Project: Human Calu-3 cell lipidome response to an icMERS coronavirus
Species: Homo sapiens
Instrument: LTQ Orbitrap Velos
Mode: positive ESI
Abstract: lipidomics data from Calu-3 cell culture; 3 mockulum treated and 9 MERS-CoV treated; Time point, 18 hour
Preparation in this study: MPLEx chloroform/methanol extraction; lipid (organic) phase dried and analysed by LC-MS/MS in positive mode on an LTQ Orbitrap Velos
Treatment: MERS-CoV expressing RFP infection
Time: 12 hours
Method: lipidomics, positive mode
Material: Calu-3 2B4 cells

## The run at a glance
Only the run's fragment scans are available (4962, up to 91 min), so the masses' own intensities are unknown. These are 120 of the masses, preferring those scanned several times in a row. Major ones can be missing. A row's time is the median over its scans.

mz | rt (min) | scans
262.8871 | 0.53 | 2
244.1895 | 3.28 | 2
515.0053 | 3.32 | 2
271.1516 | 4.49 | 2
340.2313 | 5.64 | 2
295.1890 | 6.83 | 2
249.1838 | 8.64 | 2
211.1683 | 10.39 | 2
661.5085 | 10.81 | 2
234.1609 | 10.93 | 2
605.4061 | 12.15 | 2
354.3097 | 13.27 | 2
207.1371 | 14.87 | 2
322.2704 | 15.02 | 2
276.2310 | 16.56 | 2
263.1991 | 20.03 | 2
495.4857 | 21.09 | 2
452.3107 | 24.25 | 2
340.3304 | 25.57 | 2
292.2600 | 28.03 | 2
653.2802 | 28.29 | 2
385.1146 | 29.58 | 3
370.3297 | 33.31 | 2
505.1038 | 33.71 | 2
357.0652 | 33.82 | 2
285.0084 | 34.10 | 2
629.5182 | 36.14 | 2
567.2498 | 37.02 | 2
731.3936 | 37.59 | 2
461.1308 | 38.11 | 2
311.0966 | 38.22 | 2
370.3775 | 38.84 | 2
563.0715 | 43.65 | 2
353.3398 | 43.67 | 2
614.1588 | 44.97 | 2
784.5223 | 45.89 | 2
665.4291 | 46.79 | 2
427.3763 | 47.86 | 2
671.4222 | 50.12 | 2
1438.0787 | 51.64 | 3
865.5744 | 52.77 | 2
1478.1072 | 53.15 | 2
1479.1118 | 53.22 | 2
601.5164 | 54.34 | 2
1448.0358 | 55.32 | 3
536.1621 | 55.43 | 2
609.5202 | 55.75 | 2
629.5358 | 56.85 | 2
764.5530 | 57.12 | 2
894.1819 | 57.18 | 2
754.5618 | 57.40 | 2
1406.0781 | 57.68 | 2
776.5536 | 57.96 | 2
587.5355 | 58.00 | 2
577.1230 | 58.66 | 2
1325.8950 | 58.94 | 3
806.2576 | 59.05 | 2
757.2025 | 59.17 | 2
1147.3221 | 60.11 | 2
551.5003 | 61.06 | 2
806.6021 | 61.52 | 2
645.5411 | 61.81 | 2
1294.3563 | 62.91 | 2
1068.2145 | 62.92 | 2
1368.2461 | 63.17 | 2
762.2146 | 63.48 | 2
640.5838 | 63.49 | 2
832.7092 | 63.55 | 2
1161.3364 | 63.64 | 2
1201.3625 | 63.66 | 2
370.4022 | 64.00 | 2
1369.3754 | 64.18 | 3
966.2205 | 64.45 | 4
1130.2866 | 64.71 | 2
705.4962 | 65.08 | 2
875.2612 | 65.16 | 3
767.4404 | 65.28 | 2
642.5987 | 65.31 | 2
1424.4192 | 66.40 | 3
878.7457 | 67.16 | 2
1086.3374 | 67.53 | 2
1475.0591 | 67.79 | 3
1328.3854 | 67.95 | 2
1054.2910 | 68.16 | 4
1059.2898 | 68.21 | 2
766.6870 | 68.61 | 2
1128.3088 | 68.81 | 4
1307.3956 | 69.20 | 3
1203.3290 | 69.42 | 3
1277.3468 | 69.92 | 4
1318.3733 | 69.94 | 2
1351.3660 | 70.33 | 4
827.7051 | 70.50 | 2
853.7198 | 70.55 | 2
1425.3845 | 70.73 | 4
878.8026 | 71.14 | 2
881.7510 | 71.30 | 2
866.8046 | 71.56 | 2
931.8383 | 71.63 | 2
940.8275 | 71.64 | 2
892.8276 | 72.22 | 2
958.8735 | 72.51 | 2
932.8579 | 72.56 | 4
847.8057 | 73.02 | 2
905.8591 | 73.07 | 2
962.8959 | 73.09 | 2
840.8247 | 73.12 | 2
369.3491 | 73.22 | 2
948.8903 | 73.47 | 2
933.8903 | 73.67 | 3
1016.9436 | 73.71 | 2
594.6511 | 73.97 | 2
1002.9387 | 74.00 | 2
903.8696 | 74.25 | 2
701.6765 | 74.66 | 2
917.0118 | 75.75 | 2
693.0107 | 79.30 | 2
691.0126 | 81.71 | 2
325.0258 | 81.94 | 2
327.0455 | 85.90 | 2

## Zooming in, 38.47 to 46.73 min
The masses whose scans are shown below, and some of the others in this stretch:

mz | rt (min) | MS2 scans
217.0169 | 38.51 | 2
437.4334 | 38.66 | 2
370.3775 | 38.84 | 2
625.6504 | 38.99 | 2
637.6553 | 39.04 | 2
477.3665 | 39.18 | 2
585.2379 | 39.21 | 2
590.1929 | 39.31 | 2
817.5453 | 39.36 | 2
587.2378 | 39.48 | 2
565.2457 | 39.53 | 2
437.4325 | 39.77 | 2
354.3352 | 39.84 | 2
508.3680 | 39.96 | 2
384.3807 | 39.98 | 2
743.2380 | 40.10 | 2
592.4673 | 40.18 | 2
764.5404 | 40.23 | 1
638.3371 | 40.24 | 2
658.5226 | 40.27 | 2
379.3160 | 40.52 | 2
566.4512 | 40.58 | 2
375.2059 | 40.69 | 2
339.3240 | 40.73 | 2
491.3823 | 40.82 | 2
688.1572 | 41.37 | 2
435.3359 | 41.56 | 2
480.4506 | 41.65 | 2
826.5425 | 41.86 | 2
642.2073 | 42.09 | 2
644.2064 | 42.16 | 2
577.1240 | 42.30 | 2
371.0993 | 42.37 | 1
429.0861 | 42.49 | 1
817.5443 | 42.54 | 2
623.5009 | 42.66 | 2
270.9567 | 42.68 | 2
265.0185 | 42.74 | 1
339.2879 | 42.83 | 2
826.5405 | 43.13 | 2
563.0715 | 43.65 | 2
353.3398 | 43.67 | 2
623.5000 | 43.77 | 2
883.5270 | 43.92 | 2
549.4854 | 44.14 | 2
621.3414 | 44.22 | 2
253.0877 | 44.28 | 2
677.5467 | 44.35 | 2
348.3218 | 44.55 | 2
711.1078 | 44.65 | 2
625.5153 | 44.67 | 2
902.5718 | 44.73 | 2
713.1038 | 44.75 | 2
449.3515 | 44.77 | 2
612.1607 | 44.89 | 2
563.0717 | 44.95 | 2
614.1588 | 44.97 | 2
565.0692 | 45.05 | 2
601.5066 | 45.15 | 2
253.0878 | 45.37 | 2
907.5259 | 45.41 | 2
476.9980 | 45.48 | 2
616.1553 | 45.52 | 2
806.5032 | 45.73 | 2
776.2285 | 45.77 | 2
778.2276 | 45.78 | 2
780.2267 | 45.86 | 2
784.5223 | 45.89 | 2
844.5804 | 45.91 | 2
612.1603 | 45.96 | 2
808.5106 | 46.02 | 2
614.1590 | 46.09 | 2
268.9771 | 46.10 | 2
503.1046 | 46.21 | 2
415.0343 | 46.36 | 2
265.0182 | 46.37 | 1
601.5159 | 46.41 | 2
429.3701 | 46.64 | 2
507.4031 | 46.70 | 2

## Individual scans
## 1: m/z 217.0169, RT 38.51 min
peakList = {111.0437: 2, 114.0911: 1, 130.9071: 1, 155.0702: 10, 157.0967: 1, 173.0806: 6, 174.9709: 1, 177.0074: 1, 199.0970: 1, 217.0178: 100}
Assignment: Fragments with one fitting formula: 111.0437 C6H7O2+.

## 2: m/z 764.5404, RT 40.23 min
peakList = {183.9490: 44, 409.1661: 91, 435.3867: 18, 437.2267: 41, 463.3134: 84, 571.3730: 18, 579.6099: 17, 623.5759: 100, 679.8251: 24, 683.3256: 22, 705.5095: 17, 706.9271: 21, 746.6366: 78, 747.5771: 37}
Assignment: Tentative composition C40H79NO10P+.

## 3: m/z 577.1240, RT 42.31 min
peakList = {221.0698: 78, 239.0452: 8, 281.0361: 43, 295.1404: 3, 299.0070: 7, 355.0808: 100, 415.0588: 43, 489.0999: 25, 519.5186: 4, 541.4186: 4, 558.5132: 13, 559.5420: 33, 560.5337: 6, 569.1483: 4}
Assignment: Likely siloxane background ion. This scan alone may not settle the call.

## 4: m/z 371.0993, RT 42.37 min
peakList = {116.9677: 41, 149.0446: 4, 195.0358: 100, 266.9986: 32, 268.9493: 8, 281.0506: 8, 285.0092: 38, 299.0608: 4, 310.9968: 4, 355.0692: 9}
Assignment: Likely siloxane background ion.

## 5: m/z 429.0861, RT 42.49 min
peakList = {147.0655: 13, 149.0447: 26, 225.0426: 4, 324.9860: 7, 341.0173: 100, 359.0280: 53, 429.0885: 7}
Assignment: Likely siloxane background ion.

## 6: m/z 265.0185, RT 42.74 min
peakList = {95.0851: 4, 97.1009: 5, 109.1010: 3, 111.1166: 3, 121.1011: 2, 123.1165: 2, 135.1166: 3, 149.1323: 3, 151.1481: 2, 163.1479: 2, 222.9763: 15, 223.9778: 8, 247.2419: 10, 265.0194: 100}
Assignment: Not annotated.

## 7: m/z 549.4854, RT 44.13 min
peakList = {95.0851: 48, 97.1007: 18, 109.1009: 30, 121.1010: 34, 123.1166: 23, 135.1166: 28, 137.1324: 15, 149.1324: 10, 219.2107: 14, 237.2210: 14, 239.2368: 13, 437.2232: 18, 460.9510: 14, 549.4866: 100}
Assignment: C35H65O4+; most likely C35H66O5 as [M+H-H2O]+. No structure assigned.
Peaks: m/z 95.0851 C7H11+; m/z 97.1007 C7H13+; m/z 109.1009 C8H13+; m/z 121.1010 C9H13+; m/z 123.1166 C9H15+; m/z 135.1166 C10H15+; m/z 137.1324 C10H17+; m/z 149.1324 C11H17+; m/z 219.2107 C16H27+; m/z 237.2210 C16H29O+; m/z 239.2368 C16H31O+; m/z 549.4866 C35H65O4+ (precursor)

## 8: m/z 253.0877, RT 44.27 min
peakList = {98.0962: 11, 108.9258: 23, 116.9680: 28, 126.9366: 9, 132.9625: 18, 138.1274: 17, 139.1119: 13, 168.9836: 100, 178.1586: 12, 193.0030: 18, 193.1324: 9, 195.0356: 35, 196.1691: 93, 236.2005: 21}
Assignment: Fragments with one fitting formula: 139.1119 C9H15O+.

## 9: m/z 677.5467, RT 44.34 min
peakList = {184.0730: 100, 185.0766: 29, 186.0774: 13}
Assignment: Likely inorganic or metal-containing ion. This scan alone may not settle the call.

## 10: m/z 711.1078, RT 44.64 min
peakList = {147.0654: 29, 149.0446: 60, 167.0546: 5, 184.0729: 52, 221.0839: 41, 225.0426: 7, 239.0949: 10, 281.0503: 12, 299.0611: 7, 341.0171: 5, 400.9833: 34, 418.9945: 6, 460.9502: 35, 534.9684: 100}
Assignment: Likely siloxane background ion.

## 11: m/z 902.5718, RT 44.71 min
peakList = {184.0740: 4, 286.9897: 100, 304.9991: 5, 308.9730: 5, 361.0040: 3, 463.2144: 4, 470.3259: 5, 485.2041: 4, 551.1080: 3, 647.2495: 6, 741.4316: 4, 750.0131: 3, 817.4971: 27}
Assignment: Probably PI 38:5, C47H81O13P, as [M+NH4]+. This ion alone may not settle the call.
Peaks: m/z 184.0740 C5H15NO4P+; m/z 470.3259 C29H44NO4+; m/z 741.4316 C39H66O11P+

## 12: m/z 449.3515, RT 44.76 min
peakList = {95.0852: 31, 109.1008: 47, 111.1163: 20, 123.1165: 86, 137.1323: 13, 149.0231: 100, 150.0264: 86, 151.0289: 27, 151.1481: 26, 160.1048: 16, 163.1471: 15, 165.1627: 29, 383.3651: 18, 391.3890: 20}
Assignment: Fragments with one fitting formula: 151.1481 C11H19+, 137.1323 C10H17+, 123.1165 C9H15+, 111.1163 C8H15+, 109.1008 C8H13+, 95.0852 C7H11+.

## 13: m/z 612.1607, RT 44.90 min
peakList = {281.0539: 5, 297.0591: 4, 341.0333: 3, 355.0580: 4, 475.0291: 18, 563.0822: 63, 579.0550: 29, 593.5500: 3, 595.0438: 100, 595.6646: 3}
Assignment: Likely siloxane background ion. This scan alone may not settle the call.

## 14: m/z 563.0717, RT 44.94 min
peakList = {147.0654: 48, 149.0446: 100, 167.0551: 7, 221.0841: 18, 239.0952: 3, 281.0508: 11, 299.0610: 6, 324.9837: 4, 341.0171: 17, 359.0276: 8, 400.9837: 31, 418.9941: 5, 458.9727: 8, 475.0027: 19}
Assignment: Likely siloxane background ion.

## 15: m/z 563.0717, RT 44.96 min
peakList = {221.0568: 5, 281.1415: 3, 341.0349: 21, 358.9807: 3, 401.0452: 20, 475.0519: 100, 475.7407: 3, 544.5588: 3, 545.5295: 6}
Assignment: Likely siloxane background ion. This scan alone may not settle the call.

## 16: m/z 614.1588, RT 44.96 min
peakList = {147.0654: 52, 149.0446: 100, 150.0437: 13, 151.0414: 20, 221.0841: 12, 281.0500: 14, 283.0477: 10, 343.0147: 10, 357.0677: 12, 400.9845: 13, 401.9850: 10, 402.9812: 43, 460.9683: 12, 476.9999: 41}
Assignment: Likely siloxane background ion.

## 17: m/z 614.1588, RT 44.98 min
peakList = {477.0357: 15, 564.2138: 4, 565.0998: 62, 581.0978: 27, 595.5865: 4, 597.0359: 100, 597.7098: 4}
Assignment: Likely siloxane background ion. This scan alone may not settle the call.

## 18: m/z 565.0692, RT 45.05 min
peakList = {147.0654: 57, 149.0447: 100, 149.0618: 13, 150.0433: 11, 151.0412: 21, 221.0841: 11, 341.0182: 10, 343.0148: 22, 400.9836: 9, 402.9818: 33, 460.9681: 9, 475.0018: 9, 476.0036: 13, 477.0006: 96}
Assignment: Likely siloxane background ion.

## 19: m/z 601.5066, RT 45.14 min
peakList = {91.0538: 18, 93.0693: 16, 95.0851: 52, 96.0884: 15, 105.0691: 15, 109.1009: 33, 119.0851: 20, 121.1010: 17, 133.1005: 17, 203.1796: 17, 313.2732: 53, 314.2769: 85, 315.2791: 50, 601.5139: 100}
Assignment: Fragments with one fitting formula: 133.1005 C10H13+, 121.1010 C9H13+, 119.0851 C9H11+, 109.1009 C8H13+, 105.0691 C8H9+, 95.0851 C7H11+, 93.0693 C7H9+, 91.0538 C7H7+. Commonly read as 91.0538 (benzyl or tropylium), though other structures fit.

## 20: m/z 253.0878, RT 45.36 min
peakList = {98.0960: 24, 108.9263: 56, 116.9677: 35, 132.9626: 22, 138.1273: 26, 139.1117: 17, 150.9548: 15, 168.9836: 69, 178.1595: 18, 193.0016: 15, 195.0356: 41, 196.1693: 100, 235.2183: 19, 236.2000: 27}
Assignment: Fragments with one fitting formula: 139.1117 C9H15O+.

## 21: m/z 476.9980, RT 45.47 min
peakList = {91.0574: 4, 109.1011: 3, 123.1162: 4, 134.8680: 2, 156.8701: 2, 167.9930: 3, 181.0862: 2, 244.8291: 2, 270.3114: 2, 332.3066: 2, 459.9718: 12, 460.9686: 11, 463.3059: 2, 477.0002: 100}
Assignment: Fragments with one fitting formula: 123.1162 C9H15+, 109.1011 C8H13+.

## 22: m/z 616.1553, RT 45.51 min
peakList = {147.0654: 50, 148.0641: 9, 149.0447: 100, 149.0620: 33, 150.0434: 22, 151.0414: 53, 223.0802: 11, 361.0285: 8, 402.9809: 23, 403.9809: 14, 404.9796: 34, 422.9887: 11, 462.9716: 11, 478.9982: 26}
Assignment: Likely siloxane background ion.

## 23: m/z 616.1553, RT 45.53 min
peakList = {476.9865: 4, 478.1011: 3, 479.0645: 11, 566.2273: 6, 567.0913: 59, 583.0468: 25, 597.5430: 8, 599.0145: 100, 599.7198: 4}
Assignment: Likely siloxane background ion. This scan alone may not settle the call.

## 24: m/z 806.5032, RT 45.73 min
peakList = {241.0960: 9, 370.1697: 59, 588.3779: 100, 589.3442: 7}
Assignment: C48H69N3NaO6+; most likely C48H69N3O6 as [M+Na]+. No structure assigned. This scan alone may not settle the call.
Peaks: m/z 241.0960 C14H13N2O2+

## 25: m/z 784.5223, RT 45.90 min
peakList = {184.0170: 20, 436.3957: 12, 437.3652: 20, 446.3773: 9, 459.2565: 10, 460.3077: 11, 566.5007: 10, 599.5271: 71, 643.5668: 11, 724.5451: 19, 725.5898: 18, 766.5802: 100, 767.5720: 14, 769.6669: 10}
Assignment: Tentative composition C48H70N3O6+. This ion alone may not settle the call.

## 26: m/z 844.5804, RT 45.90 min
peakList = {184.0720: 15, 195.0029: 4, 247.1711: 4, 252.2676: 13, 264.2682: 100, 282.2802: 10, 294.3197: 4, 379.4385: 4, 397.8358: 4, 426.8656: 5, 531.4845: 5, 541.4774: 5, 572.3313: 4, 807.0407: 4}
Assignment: Tentatively the lipid PE 44:8 (C49H82NO8P, [M+H]+). This scan alone may not settle the call.
Peaks: m/z 252.2676 C17H34N+; m/z 264.2682 C18H34N+; m/z 541.4774 C40H61+

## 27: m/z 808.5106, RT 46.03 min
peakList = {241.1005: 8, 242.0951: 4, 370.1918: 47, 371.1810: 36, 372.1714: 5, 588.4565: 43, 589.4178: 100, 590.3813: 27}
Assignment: Tentative composition C48H69N3NaO6+. The selected precursor is its M+2 isotope peak.

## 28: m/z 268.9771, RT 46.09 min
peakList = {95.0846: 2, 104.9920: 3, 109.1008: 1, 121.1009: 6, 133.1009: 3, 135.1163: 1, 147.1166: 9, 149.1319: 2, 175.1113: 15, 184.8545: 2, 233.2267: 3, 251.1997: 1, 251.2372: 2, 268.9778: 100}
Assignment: Unassigned.

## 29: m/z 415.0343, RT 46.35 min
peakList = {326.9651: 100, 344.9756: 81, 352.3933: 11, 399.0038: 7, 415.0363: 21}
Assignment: Likely inorganic or metal-containing ion.

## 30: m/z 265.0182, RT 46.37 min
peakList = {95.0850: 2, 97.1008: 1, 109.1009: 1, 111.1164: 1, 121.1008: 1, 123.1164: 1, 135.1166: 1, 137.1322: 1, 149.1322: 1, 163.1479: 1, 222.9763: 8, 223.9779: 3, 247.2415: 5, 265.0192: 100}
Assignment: No annotation.

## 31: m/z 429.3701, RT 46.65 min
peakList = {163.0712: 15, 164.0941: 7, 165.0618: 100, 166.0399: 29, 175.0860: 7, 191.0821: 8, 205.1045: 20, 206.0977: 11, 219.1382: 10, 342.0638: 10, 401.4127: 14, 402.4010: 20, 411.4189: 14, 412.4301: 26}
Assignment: The ion is C29H49O2+. This scan alone may not settle the call. Some main peaks are unassigned, so the spectrum may be mixed.

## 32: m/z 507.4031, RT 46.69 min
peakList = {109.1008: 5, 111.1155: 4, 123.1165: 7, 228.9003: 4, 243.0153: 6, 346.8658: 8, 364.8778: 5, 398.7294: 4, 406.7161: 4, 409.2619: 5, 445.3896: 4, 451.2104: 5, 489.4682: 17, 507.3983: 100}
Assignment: Fragments with one fitting formula: 123.1165 C9H15+, 109.1008 C8H13+.

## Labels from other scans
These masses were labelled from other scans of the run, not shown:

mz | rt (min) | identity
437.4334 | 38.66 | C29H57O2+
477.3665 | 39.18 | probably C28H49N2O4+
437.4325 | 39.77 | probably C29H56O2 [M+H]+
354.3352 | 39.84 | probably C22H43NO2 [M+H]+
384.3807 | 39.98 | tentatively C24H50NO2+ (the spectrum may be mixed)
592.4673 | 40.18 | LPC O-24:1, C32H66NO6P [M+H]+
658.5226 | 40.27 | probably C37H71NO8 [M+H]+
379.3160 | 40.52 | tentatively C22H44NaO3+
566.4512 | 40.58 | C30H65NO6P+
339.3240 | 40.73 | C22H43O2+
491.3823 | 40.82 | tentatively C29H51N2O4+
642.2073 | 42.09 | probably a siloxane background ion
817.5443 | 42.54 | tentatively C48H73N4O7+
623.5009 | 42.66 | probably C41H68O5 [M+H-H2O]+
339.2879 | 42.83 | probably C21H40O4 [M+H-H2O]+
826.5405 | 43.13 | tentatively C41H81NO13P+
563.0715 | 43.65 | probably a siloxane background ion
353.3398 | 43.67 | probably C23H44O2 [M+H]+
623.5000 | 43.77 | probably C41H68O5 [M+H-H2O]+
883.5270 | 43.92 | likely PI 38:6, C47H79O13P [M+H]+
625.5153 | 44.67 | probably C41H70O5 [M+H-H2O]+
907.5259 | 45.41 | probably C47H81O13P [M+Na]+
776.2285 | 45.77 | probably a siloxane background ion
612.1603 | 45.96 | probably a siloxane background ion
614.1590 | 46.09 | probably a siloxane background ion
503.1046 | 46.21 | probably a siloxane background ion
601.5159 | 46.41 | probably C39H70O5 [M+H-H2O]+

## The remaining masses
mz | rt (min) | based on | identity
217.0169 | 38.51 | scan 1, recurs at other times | no label (perhaps background, or a peak's tail)
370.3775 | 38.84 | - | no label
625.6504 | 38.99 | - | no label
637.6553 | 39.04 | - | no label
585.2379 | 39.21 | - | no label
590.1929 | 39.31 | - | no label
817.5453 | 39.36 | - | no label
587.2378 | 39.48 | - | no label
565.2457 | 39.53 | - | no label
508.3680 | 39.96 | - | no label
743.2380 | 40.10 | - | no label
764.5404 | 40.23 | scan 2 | tentatively C40H79NO10P+
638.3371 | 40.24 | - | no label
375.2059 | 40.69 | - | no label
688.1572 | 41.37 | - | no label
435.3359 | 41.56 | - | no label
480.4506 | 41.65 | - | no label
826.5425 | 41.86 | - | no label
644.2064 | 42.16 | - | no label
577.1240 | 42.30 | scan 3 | probably a siloxane background ion
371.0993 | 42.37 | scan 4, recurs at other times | probably a siloxane background ion (perhaps background, or a peak's tail)
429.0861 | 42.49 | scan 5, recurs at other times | probably a siloxane background ion (perhaps background, or a peak's tail)
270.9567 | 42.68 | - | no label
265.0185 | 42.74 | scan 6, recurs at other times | no label (perhaps background, or a peak's tail)
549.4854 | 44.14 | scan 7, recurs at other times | probably C35H66O5 [M+H-H2O]+ (perhaps background, or a peak's tail)
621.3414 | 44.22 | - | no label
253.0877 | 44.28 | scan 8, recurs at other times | no label (perhaps background, or a peak's tail)
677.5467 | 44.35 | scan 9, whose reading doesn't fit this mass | no label
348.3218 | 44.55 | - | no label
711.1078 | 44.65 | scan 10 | probably a siloxane background ion
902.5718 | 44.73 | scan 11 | likely PI 38:5, C47H81O13P [M+NH4]+
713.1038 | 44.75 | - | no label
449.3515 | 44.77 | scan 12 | no label
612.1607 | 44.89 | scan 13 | probably a siloxane background ion
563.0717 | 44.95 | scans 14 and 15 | probably a siloxane background ion
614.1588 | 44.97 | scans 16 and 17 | probably a siloxane background ion
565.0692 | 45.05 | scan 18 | probably a siloxane background ion
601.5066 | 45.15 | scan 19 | no label
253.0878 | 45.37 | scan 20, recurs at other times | no label (perhaps background, or a peak's tail)
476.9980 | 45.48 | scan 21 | no label
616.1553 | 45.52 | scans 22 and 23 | probably a siloxane background ion
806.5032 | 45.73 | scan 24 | probably C48H69N3O6 [M+Na]+
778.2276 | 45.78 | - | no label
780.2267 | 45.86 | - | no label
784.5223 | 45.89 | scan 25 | tentatively C48H70N3O6+
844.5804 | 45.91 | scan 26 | tentatively PE 44:8, C49H82NO8P [M+H]+
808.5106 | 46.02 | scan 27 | perhaps an isotope peak of C48H69N3NaO6+
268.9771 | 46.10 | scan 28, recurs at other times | no label (perhaps background, or a peak's tail)
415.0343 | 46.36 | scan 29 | probably an inorganic or metal-containing ion
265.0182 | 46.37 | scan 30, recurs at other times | no label (perhaps background, or a peak's tail)
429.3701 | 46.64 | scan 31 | probably C29H49O2+ (the spectrum may be mixed)
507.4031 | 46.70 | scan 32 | no label